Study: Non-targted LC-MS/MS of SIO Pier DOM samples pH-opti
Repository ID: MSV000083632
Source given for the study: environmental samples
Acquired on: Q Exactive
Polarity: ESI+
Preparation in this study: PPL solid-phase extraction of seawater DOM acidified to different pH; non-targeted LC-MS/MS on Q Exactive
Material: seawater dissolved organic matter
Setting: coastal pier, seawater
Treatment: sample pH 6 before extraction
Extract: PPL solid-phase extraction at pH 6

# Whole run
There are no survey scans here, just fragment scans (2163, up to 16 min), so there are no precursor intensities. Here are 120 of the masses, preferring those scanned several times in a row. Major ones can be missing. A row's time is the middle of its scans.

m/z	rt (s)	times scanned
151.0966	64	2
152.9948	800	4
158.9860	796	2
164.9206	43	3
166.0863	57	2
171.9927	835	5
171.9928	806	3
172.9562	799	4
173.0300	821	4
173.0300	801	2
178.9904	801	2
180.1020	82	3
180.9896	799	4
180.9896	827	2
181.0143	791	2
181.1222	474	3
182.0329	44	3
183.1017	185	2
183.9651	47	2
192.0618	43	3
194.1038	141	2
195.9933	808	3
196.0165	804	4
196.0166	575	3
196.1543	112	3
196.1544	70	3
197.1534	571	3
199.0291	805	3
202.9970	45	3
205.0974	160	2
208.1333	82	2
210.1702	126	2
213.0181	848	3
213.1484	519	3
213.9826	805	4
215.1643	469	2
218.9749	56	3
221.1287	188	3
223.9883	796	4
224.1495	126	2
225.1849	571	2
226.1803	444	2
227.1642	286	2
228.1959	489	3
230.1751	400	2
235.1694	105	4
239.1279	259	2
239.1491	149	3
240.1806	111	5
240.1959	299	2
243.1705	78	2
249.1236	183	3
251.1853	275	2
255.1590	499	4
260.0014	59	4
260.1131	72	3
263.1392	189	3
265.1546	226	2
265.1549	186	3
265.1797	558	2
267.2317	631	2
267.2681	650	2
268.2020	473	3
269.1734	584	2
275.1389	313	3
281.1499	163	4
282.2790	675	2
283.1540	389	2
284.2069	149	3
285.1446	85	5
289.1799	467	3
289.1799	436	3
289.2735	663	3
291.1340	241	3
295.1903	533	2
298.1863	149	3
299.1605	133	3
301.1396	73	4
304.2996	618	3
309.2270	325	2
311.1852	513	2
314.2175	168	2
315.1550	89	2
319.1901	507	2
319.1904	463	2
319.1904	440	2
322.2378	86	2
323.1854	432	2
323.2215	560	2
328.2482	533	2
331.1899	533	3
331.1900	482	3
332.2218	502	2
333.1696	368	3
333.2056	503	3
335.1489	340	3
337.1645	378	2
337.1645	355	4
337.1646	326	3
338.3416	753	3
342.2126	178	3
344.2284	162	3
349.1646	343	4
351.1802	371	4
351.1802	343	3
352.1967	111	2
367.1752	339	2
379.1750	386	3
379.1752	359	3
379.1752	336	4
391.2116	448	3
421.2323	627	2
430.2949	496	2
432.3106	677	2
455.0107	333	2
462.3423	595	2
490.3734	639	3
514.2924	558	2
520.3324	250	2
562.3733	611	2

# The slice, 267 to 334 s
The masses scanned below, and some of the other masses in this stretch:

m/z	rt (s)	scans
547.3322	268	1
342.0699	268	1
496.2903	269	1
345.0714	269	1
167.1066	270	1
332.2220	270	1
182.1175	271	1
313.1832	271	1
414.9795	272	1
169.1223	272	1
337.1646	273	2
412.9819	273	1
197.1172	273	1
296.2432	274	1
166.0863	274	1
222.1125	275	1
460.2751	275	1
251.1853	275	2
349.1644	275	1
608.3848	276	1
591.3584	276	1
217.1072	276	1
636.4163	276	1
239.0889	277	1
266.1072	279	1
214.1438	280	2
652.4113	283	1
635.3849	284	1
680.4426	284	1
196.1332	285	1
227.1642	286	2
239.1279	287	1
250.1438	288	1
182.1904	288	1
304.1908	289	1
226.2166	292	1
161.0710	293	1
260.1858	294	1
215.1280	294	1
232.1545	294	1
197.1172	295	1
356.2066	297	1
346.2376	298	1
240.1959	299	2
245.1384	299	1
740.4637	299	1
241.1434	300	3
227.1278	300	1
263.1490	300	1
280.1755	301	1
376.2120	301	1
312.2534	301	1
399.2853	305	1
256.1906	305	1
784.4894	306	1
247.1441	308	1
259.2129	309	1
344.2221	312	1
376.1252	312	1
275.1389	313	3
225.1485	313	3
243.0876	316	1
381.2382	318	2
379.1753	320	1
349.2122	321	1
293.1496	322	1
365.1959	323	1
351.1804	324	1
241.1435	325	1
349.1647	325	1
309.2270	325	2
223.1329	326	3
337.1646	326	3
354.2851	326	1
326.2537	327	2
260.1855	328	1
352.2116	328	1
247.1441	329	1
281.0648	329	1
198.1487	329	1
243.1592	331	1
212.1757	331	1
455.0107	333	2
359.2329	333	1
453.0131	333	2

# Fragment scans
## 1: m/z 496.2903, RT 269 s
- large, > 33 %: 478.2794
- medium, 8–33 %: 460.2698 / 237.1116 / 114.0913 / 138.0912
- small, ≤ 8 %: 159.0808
The ion is C26H42NO8+.
Peak formulas, by exact mass:
- 478.2794 = C26H40NO7+
- 460.2698 = C26H38NO6+
- 237.1116 = C13H17O4+
- 159.0808 = C11H11O+
- 138.0912 = C8H12NO+
- 114.0913 = C6H12NO+

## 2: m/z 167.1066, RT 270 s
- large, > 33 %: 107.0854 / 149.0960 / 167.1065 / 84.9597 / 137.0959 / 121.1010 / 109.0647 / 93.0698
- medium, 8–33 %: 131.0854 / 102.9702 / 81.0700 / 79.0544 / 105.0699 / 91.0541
The ion is C10H15O2+.
Peak formulas, by exact mass:
- 167.1065 = precursor
- 149.0960 = C10H13O+
- 137.0959 = C9H13O+
- 131.0854 = C10H11+
- 121.1010 = C9H13+
- 109.0647 = C7H9O+
- 107.0854 = C8H11+
- 105.0699 = C8H9+
- 93.0698 = C7H9+
- 91.0541 = C7H7+
- 81.0700 = C6H9+
- 79.0544 = C6H7+

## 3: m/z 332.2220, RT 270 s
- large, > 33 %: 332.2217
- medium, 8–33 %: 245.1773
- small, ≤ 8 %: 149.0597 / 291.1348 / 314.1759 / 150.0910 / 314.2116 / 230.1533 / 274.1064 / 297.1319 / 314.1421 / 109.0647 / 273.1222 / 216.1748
The ion is C20H30NO3+.
Peak formulas, by exact mass:
- 332.2217 = precursor
- 314.2116 = C20H28NO2+
- 245.1773 = C16H23NO+•
- 230.1533 = C15H20NO+
- 216.1748 = C15H22N+
- 150.0910 = C9H12NO+
- 149.0597 = C9H9O2+
- 109.0647 = C7H9O+

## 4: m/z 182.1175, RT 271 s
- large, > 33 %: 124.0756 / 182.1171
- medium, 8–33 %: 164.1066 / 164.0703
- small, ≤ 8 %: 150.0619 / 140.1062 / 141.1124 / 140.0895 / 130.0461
Likely formula C10H15NO2 ([M+H]+, ion C10H16NO2+).
Peak formulas, by exact mass:
- 182.1171 = precursor
- 164.1066 = C10H14NO+
- 140.1062 = C8H14NO+
- 124.0756 = C7H10NO+

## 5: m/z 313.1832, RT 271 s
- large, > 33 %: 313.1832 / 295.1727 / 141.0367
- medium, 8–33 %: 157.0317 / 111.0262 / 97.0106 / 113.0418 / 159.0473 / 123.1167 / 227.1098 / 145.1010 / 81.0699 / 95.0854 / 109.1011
Ion formula probably C17H29O3S+.
Peak formulas, by exact mass:
- 313.1832 = precursor
- 295.1727 = C17H27O2S+
- 227.1098 = C12H19O2S+
- 159.0473 = C7H11O2S+
- 157.0317 = C7H9O2S+
- 145.1010 = C11H13+
- 141.0367 = C7H9OS+
- 123.1167 = C9H15+
- 113.0418 = C6H9S+
- 111.0262 = C6H7S+
- 109.1011 = C8H13+
- 97.0106 = C5H5S+
- 95.0854 = C7H11+
- 81.0699 = C6H9+

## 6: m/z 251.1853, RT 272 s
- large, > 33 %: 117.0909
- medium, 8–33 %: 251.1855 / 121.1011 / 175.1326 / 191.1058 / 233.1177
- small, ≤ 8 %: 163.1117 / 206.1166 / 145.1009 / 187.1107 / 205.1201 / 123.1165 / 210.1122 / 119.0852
Likely formula C12H26O5 ([M+H]+, ion C12H27O5+). Class: Organooxygen compounds.
Peak formulas, by exact mass:
- 251.1855 = precursor
- 175.1326 = C9H19O3+
- 163.1117 = C11H15O+
- 123.1165 = C9H15+
- 121.1011 = C9H13+
- 119.0852 = C9H11+
- 117.0909 = C6H13O2+

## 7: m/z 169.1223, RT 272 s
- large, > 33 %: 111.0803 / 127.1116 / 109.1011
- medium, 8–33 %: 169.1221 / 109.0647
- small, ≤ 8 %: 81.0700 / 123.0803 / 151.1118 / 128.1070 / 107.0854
The ion is C10H17O2+.
Peak formulas, by exact mass:
- 169.1221 = precursor
- 151.1118 = C10H15O+
- 127.1116 = C8H15O+
- 123.0803 = C8H11O+
- 111.0803 = C7H11O+
- 109.1011 = C8H13+
- 109.0647 = C7H9O+
- 107.0854 = C8H11+
- 81.0700 = C6H9+

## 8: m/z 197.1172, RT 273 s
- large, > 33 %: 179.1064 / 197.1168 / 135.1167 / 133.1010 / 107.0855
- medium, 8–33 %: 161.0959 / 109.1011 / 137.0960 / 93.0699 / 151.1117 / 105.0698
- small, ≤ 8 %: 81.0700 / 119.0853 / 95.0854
Level 2: Loliolide | C11H16O3 | [M+H]+ | CC1(C)CC(O)CC2(C)OC(=O)C=C12. Class: Organoheterocyclic compounds > Benzofurans.
Peak formulas, by exact mass:
- 197.1168 = precursor
- 179.1064 = C11H15O2+
- 161.0959 = C11H13O+
- 151.1117 = C10H15O+
- 137.0960 = C9H13O+
- 135.1167 = C10H15+
- 133.1010 = C10H13+
- 119.0853 = C9H11+
- 109.1011 = C8H13+
- 107.0855 = C8H11+
- 105.0698 = C8H9+
- 95.0854 = C7H11+
- 93.0699 = C7H9+
- 81.0700 = C6H9+

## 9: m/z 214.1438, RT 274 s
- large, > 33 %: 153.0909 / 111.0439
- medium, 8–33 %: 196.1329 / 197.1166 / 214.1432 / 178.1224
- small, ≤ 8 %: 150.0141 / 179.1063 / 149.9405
The ion is C11H20NO3+.
Peak formulas, by exact mass:
- 214.1432 = precursor
- 197.1166 = C11H17O3+
- 196.1329 = C11H18NO2+
- 179.1063 = C11H15O2+
- 178.1224 = C11H16NO+
- 153.0909 = C9H13O2+
- 111.0439 = C6H7O2+

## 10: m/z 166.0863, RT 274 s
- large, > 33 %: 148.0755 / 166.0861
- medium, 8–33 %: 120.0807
Likely formula C9H11NO2 ([M+H]+, ion C9H12NO2+).
Peak formulas, by exact mass:
- 166.0861 = precursor
- 148.0755 = C9H10NO+
- 120.0807 = C8H10N+

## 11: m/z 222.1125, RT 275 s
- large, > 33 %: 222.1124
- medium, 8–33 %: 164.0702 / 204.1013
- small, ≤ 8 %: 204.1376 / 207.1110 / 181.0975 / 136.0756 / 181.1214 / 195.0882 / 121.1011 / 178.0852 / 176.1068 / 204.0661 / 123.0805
Likely formula C12H15NO3 ([M+H]+, ion C12H16NO3+).
Peak formulas, by exact mass:
- 222.1124 = precursor
- 204.1013 = C12H14NO2+
- 195.0882 = C10H13NO3+•
- 178.0852 = C10H12NO2+
- 176.1068 = C11H14NO+
- 164.0702 = C9H10NO2+
- 136.0756 = C8H10NO+
- 123.0805 = C8H11O+
- 121.1011 = C9H13+

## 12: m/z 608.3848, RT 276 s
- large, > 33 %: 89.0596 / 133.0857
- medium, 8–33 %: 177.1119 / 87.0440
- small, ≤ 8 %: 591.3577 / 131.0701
C26H54O14, [M+NH4]+: HO-PEG13-OH or an isomer (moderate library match). OCCOCCOCCOCCOCCOCCOCCOCCOCCOCCOCCOCCOCCO.
Peak formulas, by exact mass:
- 177.1119 = C8H17O4+
- 133.0857 = C6H13O3+
- 89.0596 = C4H9O2+
- 87.0440 = C4H7O2+

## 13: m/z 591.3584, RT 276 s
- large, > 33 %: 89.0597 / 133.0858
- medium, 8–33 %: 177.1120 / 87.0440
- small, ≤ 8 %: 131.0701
Appears at about the same time as scan 12, and the two masses fit one molecule, C26H54O14, as [M+NH4]+ there and [M+H]+ here. C26H54O14, seen as [M+H]+. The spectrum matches HO-PEG13-OH, OCCOCCOCCOCCOCCOCCOCCOCCOCCOCCOCCOCCOCCO (MSI level 2).
Peak formulas, by exact mass:
- 177.1120 = C8H17O4+ (piece *CCOCCOCCOCCO)
- 133.0858 = C6H13O3+ (piece *CCOCCOCCO)
- 131.0701 = C6H11O3+
- 89.0597 = C4H9O2+ (piece *CCOCCO)
- 87.0440 = C4H7O2+

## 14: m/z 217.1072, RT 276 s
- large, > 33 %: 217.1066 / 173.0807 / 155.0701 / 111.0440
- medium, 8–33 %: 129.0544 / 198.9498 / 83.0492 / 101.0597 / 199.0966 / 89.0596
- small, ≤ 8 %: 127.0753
The ion is C10H17O5+.
Peak formulas, by exact mass:
- 217.1066 = precursor
- 199.0966 = C10H15O4+
- 173.0807 = C8H13O4+
- 155.0701 = C8H11O3+
- 129.0544 = C6H9O3+
- 127.0753 = C7H11O2+
- 111.0440 = C6H7O2+
- 101.0597 = C5H9O2+
- 89.0596 = C4H9O2+
- 83.0492 = C5H7O+

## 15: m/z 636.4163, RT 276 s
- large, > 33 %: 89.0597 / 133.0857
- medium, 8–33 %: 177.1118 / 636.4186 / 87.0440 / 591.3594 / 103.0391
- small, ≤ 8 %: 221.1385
Likely formula C28H58O14 ([M+NH4]+, ion C28H62NO14+). Class: Organooxygen compounds.
Peak formulas, by exact mass:
- 636.4186 = precursor
- 591.3594 = C26H55O14+
- 221.1385 = C10H21O5+
- 177.1118 = C8H17O4+
- 133.0857 = C6H13O3+
- 103.0391 = C4H7O3+
- 89.0597 = C4H9O2+
- 87.0440 = C4H7O2+
Possible structures for C28H58O14 [M+NH4]+ (probability):
- CCOCCOCCOCCOCCOCCOCCOCCOCCOCCOCCOCCOCCOCCO 0.19
- OCCOCCOCCOCCOCCOCCOCCCCOCCOCCOCCOCCOCCOCCO (in silico) 0.13
- none of these 0.68

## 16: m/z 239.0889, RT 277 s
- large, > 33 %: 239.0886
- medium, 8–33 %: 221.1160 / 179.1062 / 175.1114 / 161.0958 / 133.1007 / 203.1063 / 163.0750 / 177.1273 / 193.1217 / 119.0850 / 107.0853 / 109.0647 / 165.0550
The ion is C10H16NaO5+. This ion alone may not settle the call.
Peak formulas, by exact mass:
- 239.0886 = precursor
- 165.0550 = C9H9O3+
- 163.0750 = C10H11O2+
- 119.0850 = C9H11+
- 109.0647 = C7H9O+
- 107.0853 = C8H11+

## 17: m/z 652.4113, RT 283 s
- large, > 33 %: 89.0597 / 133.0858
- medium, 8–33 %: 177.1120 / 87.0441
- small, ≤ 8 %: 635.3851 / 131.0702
[M+NH4]+ of C28H58O15. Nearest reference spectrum HO-PEG14-OH, C(COCCOCCOCCOCCOCCOCCOCCOCCO)OCCOCCOCCOCCOCCO; the fit is partial, so an isomer is as likely.
Peak formulas, by exact mass:
- 635.3851 = C28H59O15+
- 177.1120 = C8H17O4+
- 133.0858 = C6H13O3+
- 131.0702 = C6H11O3+
- 89.0597 = C4H9O2+
- 87.0441 = C4H7O2+

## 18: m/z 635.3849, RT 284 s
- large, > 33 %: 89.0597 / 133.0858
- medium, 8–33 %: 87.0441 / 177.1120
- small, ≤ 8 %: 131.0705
Comes out with scan 17, and together they fit one molecule, C28H58O15, as [M+NH4]+ there and [M+H]+ here. Likely HO-PEG14-OH, OCCOCCOCCOCCOCCOCCOCCOCCOCCOCCOCCOCCOCCOCCO (C28H58O15, [M+H]+). Class: Organooxygen compounds.
Peak formulas, by exact mass:
- 177.1120 = C8H17O4+ (piece *CCOCCOCCOCCO)
- 133.0858 = C6H13O3+ (piece *CCOCCOCCO)
- 131.0705 = C6H11O3+
- 89.0597 = C4H9O2+ (piece *CCOCCO)
- 87.0441 = C4H7O2+
Possible structures for C28H58O15 [M+H]+ (probability):
- HO-PEG14-OH, OCCOCCOCCOCCOCCOCCOCCOCCOCCOCCOCCOCCOCCOCCO 0.83
- none of these 0.17

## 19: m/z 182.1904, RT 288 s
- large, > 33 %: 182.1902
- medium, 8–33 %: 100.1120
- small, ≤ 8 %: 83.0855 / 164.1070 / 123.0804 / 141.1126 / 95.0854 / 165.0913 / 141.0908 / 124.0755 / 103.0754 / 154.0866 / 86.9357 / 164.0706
Ion formula probably C12H24N+. This spectrum alone may not be enough to confirm it.
Peak formulas, by exact mass:
- 182.1902 = precursor
- 100.1120 = C6H14N+
- 95.0854 = C7H11+
- 83.0855 = C6H11+

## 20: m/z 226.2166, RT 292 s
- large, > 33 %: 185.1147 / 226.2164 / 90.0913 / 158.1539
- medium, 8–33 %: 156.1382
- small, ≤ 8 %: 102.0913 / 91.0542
Likely formula C14H27NO ([M+H]+, ion C14H28NO+).
Peak formulas, by exact mass:
- 226.2164 = precursor
- 158.1539 = C9H20NO+
- 156.1382 = C9H18NO+
- 102.0913 = C5H12NO+
- 91.0542 = C7H7+
- 90.0913 = C4H12NO+

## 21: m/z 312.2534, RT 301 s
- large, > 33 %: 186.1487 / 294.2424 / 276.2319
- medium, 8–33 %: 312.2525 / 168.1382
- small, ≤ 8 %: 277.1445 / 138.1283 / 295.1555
Likely formula C18H33NO3 ([M+H]+, ion C18H34NO3+).
Peak formulas, by exact mass:
- 312.2525 = precursor
- 294.2424 = C18H32NO2+
- 276.2319 = C18H30NO+
- 186.1487 = C10H20NO2+
- 168.1382 = C10H18NO+
- 138.1283 = C9H16N+

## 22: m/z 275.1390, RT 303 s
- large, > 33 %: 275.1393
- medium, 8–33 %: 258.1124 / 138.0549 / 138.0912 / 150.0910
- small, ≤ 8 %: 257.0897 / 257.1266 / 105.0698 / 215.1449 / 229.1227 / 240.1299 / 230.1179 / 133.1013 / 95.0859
Likely formula C15H18N2O3 ([M+H]+, ion C15H19N2O3+).
Peak formulas, by exact mass:
- 275.1393 = precursor
- 258.1124 = C15H16NO3+
- 230.1179 = C14H16NO2+
- 150.0910 = C9H12NO+
- 138.0912 = C8H12NO+
- 138.0549 = C7H8NO2+
- 133.1013 = C10H13+
- 105.0698 = C8H9+
- 95.0859 = C7H11+

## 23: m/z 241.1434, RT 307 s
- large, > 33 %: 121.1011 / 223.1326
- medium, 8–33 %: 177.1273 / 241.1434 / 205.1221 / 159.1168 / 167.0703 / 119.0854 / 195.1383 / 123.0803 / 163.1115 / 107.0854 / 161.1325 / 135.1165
Likely formula C13H20O4 ([M+H]+, ion C13H21O4+).
Peak formulas, by exact mass:
- 241.1434 = precursor
- 223.1326 = C13H19O3+
- 205.1221 = C13H17O2+
- 195.1383 = C12H19O2+
- 177.1273 = C12H17O+
- 167.0703 = C9H11O3+
- 163.1115 = C11H15O+
- 161.1325 = C12H17+
- 159.1168 = C12H15+
- 135.1165 = C10H15+
- 123.0803 = C8H11O+
- 121.1011 = C9H13+
- 119.0854 = C9H11+
- 107.0854 = C8H11+

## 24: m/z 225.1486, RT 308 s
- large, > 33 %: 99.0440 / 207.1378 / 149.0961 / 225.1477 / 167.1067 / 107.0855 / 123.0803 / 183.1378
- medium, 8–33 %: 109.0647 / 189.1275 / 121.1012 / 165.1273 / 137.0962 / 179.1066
Likely formula C13H20O3 ([M+H]+, ion C13H21O3+).
Peak formulas, by exact mass:
- 225.1477 = precursor
- 207.1378 = C13H19O2+
- 189.1275 = C13H17O+
- 183.1378 = C11H19O2+
- 179.1066 = C11H15O2+
- 167.1067 = C10H15O2+
- 165.1273 = C11H17O+
- 149.0961 = C10H13O+
- 137.0962 = C9H13O+
- 123.0803 = C8H11O+
- 121.1012 = C9H13+
- 109.0647 = C7H9O+
- 107.0855 = C8H11+
- 99.0440 = C5H7O2+

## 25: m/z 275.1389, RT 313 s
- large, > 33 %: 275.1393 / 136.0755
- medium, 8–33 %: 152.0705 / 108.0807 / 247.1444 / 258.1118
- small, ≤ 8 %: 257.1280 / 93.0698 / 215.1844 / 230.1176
Likely formula C15H18N2O3 ([M+H]+, ion C15H19N2O3+).
Peak formulas, by exact mass:
- 275.1393 = precursor
- 258.1118 = C15H16NO3+
- 257.1280 = C15H17N2O2+
- 247.1444 = C14H19N2O2+
- 230.1176 = C14H16NO2+
- 152.0705 = C8H10NO2+
- 136.0755 = C8H10NO+
- 108.0807 = C7H10N+
- 93.0698 = C7H9+

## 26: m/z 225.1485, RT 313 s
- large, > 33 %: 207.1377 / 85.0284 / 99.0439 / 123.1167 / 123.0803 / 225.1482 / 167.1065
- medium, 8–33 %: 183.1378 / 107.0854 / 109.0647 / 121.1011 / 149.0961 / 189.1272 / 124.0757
The ion is C13H21O3+.
Peak formulas, by exact mass:
- 225.1482 = precursor
- 207.1377 = C13H19O2+
- 189.1272 = C13H17O+
- 183.1378 = C11H19O2+
- 167.1065 = C10H15O2+
- 149.0961 = C10H13O+
- 123.1167 = C9H15+
- 123.0803 = C8H11O+
- 121.1011 = C9H13+
- 109.0647 = C7H9O+
- 107.0854 = C8H11+
- 99.0439 = C5H7O2+
- 85.0284 = C4H5O2+

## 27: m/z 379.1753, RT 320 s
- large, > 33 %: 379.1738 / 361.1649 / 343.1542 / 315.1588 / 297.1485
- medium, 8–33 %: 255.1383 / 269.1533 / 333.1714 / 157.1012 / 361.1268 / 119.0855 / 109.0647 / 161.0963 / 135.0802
Likely formula C20H26O7 ([M+H]+, ion C20H27O7+).
Peak formulas, by exact mass:
- 379.1738 = precursor
- 361.1649 = C20H25O6+
- 343.1542 = C20H23O5+
- 315.1588 = C19H23O4+
- 297.1485 = C19H21O3+
- 269.1533 = C18H21O2+
- 255.1383 = C17H19O2+
- 161.0963 = C11H13O+
- 157.1012 = C12H13+
- 135.0802 = C9H11O+
- 119.0855 = C9H11+
- 109.0647 = C7H9O+

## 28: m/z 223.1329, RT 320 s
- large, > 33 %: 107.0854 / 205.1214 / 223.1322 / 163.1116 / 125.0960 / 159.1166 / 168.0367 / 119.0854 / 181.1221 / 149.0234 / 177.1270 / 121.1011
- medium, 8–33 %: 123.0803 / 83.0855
The ion is C13H19O3+.
Peak formulas, by exact mass:
- 223.1322 = precursor
- 205.1214 = C13H17O2+
- 181.1221 = C11H17O2+
- 177.1270 = C12H17O+
- 163.1116 = C11H15O+
- 159.1166 = C12H15+
- 125.0960 = C8H13O+
- 123.0803 = C8H11O+
- 121.1011 = C9H13+
- 119.0854 = C9H11+
- 107.0854 = C8H11+
- 83.0855 = C6H11+

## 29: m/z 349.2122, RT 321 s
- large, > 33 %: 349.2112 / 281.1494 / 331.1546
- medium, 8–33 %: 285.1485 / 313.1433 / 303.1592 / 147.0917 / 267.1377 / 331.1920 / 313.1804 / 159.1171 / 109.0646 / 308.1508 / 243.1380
Ion formula probably C19H29N2O4+.
Peak formulas, by exact mass:
- 349.2112 = precursor
- 303.1592 = C18H23O4+
- 285.1485 = C18H21O3+
- 281.1494 = C14H21N2O4+
- 267.1377 = C18H19O2+
- 243.1380 = C16H19O2+
- 159.1171 = C12H15+
- 147.0917 = C9H11N2+
- 109.0646 = C7H9O+

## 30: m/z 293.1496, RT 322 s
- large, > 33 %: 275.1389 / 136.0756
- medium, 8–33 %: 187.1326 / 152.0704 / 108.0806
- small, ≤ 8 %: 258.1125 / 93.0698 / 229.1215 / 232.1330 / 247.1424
Likely formula C15H20N2O4 ([M+H]+, ion C15H21N2O4+).
Peak formulas, by exact mass:
- 275.1389 = C15H19N2O3+
- 258.1125 = C15H16NO3+
- 232.1330 = C14H18NO2+
- 152.0704 = C8H10NO2+
- 136.0756 = C8H10NO+
- 108.0806 = C7H10N+
- 93.0698 = C7H9+
Possible structures for C15H20N2O4 [M+H]+ (probability):
- Epiderstatin, CC1CC(C)C(O)=NC1=CC(=O)CC1CC(=O)N=C(O)C1 0.37
- Lepistamide B, CC(C)CC1(O)N=C(O)C(O)(Cc2ccccc2)N=C1O 0.04
- none of these 0.59

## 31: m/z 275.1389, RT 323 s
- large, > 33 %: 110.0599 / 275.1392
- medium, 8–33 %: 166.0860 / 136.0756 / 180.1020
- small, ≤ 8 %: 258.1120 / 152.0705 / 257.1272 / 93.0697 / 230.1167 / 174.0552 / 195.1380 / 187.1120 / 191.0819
The ion is C15H19N2O3+.
Peak formulas, by exact mass:
- 275.1392 = precursor
- 258.1120 = C15H16NO3+
- 257.1272 = C15H17N2O2+
- 230.1167 = C14H16NO2+
- 191.0819 = C10H11N2O2+
- 187.1120 = C13H15O+
- 180.1020 = C10H14NO2+
- 174.0552 = C10H8NO2+
- 166.0860 = C9H12NO2+
- 152.0705 = C8H10NO2+
- 136.0756 = C8H10NO+
- 110.0599 = C6H8NO+
- 93.0697 = C7H9+

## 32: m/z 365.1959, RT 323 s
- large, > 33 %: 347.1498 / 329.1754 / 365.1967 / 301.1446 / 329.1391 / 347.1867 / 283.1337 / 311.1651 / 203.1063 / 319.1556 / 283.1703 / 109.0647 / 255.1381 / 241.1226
Likely formula C20H28O6 ([M+H]+, ion C20H29O6+).
Peak formulas, by exact mass:
- 365.1967 = precursor
- 329.1754 = C20H25O4+
- 255.1381 = C17H19O2+
- 203.1063 = C13H15O2+
- 109.0647 = C7H9O+

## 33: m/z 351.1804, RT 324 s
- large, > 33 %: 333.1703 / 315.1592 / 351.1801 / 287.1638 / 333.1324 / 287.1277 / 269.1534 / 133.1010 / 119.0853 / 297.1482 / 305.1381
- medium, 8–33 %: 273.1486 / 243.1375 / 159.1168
Likely formula C19H26O6 ([M+H]+, ion C19H27O6+).
Peak formulas, by exact mass:
- 351.1801 = precursor
- 333.1703 = C19H25O5+
- 315.1592 = C19H23O4+
- 305.1381 = C17H21O5+
- 297.1482 = C19H21O3+
- 287.1638 = C18H23O3+
- 287.1277 = C17H19O4+
- 273.1486 = C17H21O3+
- 269.1534 = C18H21O2+
- 243.1375 = C16H19O2+
- 159.1168 = C12H15+
- 133.1010 = C10H13+
- 119.0853 = C9H11+

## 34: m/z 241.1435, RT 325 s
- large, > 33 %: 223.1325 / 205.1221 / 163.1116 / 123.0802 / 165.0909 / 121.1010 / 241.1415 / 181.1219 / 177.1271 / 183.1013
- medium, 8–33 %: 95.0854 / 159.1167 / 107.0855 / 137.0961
Likely formula C13H20O4 ([M+H]+, ion C13H21O4+).
Peak formulas, by exact mass:
- 241.1415 = precursor
- 223.1325 = C13H19O3+
- 205.1221 = C13H17O2+
- 183.1013 = C10H15O3+
- 181.1219 = C11H17O2+
- 177.1271 = C12H17O+
- 165.0909 = C10H13O2+
- 163.1116 = C11H15O+
- 159.1167 = C12H15+
- 137.0961 = C9H13O+
- 123.0802 = C8H11O+
- 121.1010 = C9H13+
- 107.0855 = C8H11+
- 95.0854 = C7H11+

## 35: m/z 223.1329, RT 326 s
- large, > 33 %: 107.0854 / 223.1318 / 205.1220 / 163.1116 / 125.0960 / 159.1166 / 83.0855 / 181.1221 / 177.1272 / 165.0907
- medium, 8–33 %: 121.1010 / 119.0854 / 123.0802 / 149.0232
The ion is C13H19O3+.
Peak formulas, by exact mass:
- 223.1318 = precursor
- 205.1220 = C13H17O2+
- 181.1221 = C11H17O2+
- 177.1272 = C12H17O+
- 165.0907 = C10H13O2+
- 163.1116 = C11H15O+
- 159.1166 = C12H15+
- 125.0960 = C8H13O+
- 123.0802 = C8H11O+
- 121.1010 = C9H13+
- 119.0854 = C9H11+
- 107.0854 = C8H11+
- 83.0855 = C6H11+

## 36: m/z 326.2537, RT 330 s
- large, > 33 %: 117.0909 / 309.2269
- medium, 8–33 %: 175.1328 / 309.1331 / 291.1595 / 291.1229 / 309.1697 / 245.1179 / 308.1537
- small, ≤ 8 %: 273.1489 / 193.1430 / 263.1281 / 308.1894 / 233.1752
Likely formula C15H32O6 ([M+NH4]+, ion C15H36NO6+). Class: Organooxygen compounds.
Peak formulas, by exact mass:
- 309.2269 = C15H33O6+
- 233.1752 = C12H25O4+
- 193.1430 = C9H21O4+
- 175.1328 = C9H19O3+
- 117.0909 = C6H13O2+

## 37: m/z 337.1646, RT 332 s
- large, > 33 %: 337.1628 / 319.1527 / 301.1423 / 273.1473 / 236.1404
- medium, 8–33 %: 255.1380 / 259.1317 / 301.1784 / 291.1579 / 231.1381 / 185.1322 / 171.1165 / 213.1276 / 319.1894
Likely formula C18H24O6 ([M+H]+, ion C18H25O6+).
Peak formulas, by exact mass:
- 337.1628 = precursor
- 319.1527 = C18H23O5+
- 301.1423 = C18H21O4+
- 291.1579 = C17H23O4+
- 273.1473 = C17H21O3+
- 259.1317 = C16H19O3+
- 255.1380 = C17H19O2+
- 236.1404 = C14H20O3+•
- 231.1381 = C15H19O2+
- 213.1276 = C15H17O+
- 185.1322 = C14H17+
- 171.1165 = C13H15+

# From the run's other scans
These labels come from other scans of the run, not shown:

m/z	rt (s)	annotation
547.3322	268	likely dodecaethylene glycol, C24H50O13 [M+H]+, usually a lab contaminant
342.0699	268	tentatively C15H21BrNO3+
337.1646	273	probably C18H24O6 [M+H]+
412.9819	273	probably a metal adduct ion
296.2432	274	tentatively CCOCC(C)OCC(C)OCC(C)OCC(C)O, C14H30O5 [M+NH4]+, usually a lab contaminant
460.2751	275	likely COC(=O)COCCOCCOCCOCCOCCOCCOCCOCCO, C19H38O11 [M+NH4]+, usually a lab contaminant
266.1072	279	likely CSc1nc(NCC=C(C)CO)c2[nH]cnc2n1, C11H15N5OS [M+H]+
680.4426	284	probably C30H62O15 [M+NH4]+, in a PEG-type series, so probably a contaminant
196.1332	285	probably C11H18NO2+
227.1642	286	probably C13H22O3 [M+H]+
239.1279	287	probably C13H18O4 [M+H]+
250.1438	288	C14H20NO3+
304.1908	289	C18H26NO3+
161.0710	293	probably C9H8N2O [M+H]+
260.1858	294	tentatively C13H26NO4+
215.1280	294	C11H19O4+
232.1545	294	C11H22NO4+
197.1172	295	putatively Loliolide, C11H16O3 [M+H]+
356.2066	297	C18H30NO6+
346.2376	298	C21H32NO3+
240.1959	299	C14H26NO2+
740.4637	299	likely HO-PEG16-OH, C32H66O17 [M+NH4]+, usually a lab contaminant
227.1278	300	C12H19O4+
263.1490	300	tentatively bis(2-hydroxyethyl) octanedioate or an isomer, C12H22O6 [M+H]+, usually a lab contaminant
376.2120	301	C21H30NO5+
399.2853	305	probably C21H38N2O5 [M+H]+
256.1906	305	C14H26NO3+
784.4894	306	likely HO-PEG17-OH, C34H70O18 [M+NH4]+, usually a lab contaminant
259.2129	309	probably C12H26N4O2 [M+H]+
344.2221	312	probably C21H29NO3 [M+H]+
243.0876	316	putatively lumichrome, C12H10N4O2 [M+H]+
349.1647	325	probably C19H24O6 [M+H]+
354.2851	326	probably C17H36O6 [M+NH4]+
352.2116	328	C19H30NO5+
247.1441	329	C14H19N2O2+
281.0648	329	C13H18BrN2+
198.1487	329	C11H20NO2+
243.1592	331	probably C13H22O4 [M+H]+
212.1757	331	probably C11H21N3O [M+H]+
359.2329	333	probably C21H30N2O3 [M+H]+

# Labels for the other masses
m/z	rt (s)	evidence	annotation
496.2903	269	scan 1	C26H42NO8+
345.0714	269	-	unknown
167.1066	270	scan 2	C10H15O2+
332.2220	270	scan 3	C20H30NO3+
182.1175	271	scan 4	probably C10H15NO2 [M+H]+
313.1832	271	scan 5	tentatively C17H29O3S+
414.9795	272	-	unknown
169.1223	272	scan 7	C10H17O2+
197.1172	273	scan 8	putatively Loliolide, C11H16O3 [M+H]+
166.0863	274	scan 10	probably C9H11NO2 [M+H]+
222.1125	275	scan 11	probably C12H15NO3 [M+H]+
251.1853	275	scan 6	probably C12H26O5 [M+H]+
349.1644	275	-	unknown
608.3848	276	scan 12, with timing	probably [M+NH4]+ of the molecule that gives 591.3584 (putatively HO-PEG13-OH), usually a lab contaminant
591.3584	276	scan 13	putatively HO-PEG13-OH, C26H54O14 [M+H]+, usually a lab contaminant
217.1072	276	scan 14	C10H17O5+
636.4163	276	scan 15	probably C28H58O14 [M+NH4]+, in a PEG-type series, so probably a contaminant
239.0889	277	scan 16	probably C10H16NaO5+
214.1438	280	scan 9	C11H20NO3+
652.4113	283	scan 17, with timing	probably [M+NH4]+ of the molecule that gives 635.3849 (likely HO-PEG14-OH), usually a lab contaminant
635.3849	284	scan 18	likely HO-PEG14-OH, C28H58O15 [M+H]+, usually a lab contaminant
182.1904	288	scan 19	tentatively C12H24N+
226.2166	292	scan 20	probably C14H27NO [M+H]+
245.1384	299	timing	probably [M+H-H2O]+ of the molecule that gives 263.1490 (tentatively bis(2-hydroxyethyl) octanedioate or an isomer), usually a lab contaminant
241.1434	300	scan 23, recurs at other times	probably C13H20O4 [M+H]+ (perhaps background, or a peak's tail)
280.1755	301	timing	probably [M+NH4]+ of the molecule that gives 263.1490 (tentatively bis(2-hydroxyethyl) octanedioate or an isomer), usually a lab contaminant
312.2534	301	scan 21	probably C18H33NO3 [M+H]+
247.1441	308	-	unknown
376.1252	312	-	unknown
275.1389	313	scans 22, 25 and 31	probably C15H18N2O3 [M+H]+
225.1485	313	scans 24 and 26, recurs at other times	probably C13H20O3 [M+H]+ (perhaps background, or a peak's tail)
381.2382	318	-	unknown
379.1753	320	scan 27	probably C20H26O7 [M+H]+
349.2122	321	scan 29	tentatively C19H29N2O4+
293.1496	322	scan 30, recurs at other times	probably C15H20N2O4 [M+H]+ (perhaps background, or a peak's tail)
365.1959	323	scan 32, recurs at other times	probably C20H28O6 [M+H]+ (perhaps background, or a peak's tail)
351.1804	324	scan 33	probably C19H26O6 [M+H]+
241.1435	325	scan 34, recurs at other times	probably C13H20O4 [M+H]+ (perhaps background, or a peak's tail)
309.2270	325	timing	probably [M+H]+ of the molecule that gives 326.2537 (C15H32O6)
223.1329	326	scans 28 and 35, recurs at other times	C13H19O3+ (perhaps background, or a peak's tail)
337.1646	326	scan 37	probably C18H24O6 [M+H]+
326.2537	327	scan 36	probably C15H32O6 [M+NH4]+
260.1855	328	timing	probably [M+NH4]+ of the molecule that gives 243.1592 (C13H22O4)
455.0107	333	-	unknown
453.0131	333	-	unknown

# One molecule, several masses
- At 276 s, 2 masses probably come from one molecule, putatively HO-PEG13-OH (C26H54O14), usually a lab contaminant: 591.3584 [M+H]+ and 608.3848 [M+NH4]+.
- At 284 s, 2 masses probably come from one molecule, likely HO-PEG14-OH (C28H58O15), usually a lab contaminant: 635.3849 [M+H]+ and 652.4113 [M+NH4]+.
- At 300 s, 3 masses probably come from one molecule, tentatively bis(2-hydroxyethyl) octanedioate or an isomer (C12H22O6), usually a lab contaminant: 263.1490 [M+H]+, 280.1755 [M+NH4]+ and 245.1384 [M+H-H2O]+.
- At 327 s, 2 masses probably come from one molecule, C15H32O6: 326.2537 [M+NH4]+ and 309.2270 [M+H]+.
- At 331 s, 2 masses probably come from one molecule, C13H22O4: 243.1592 [M+H]+ and 260.1855 [M+NH4]+.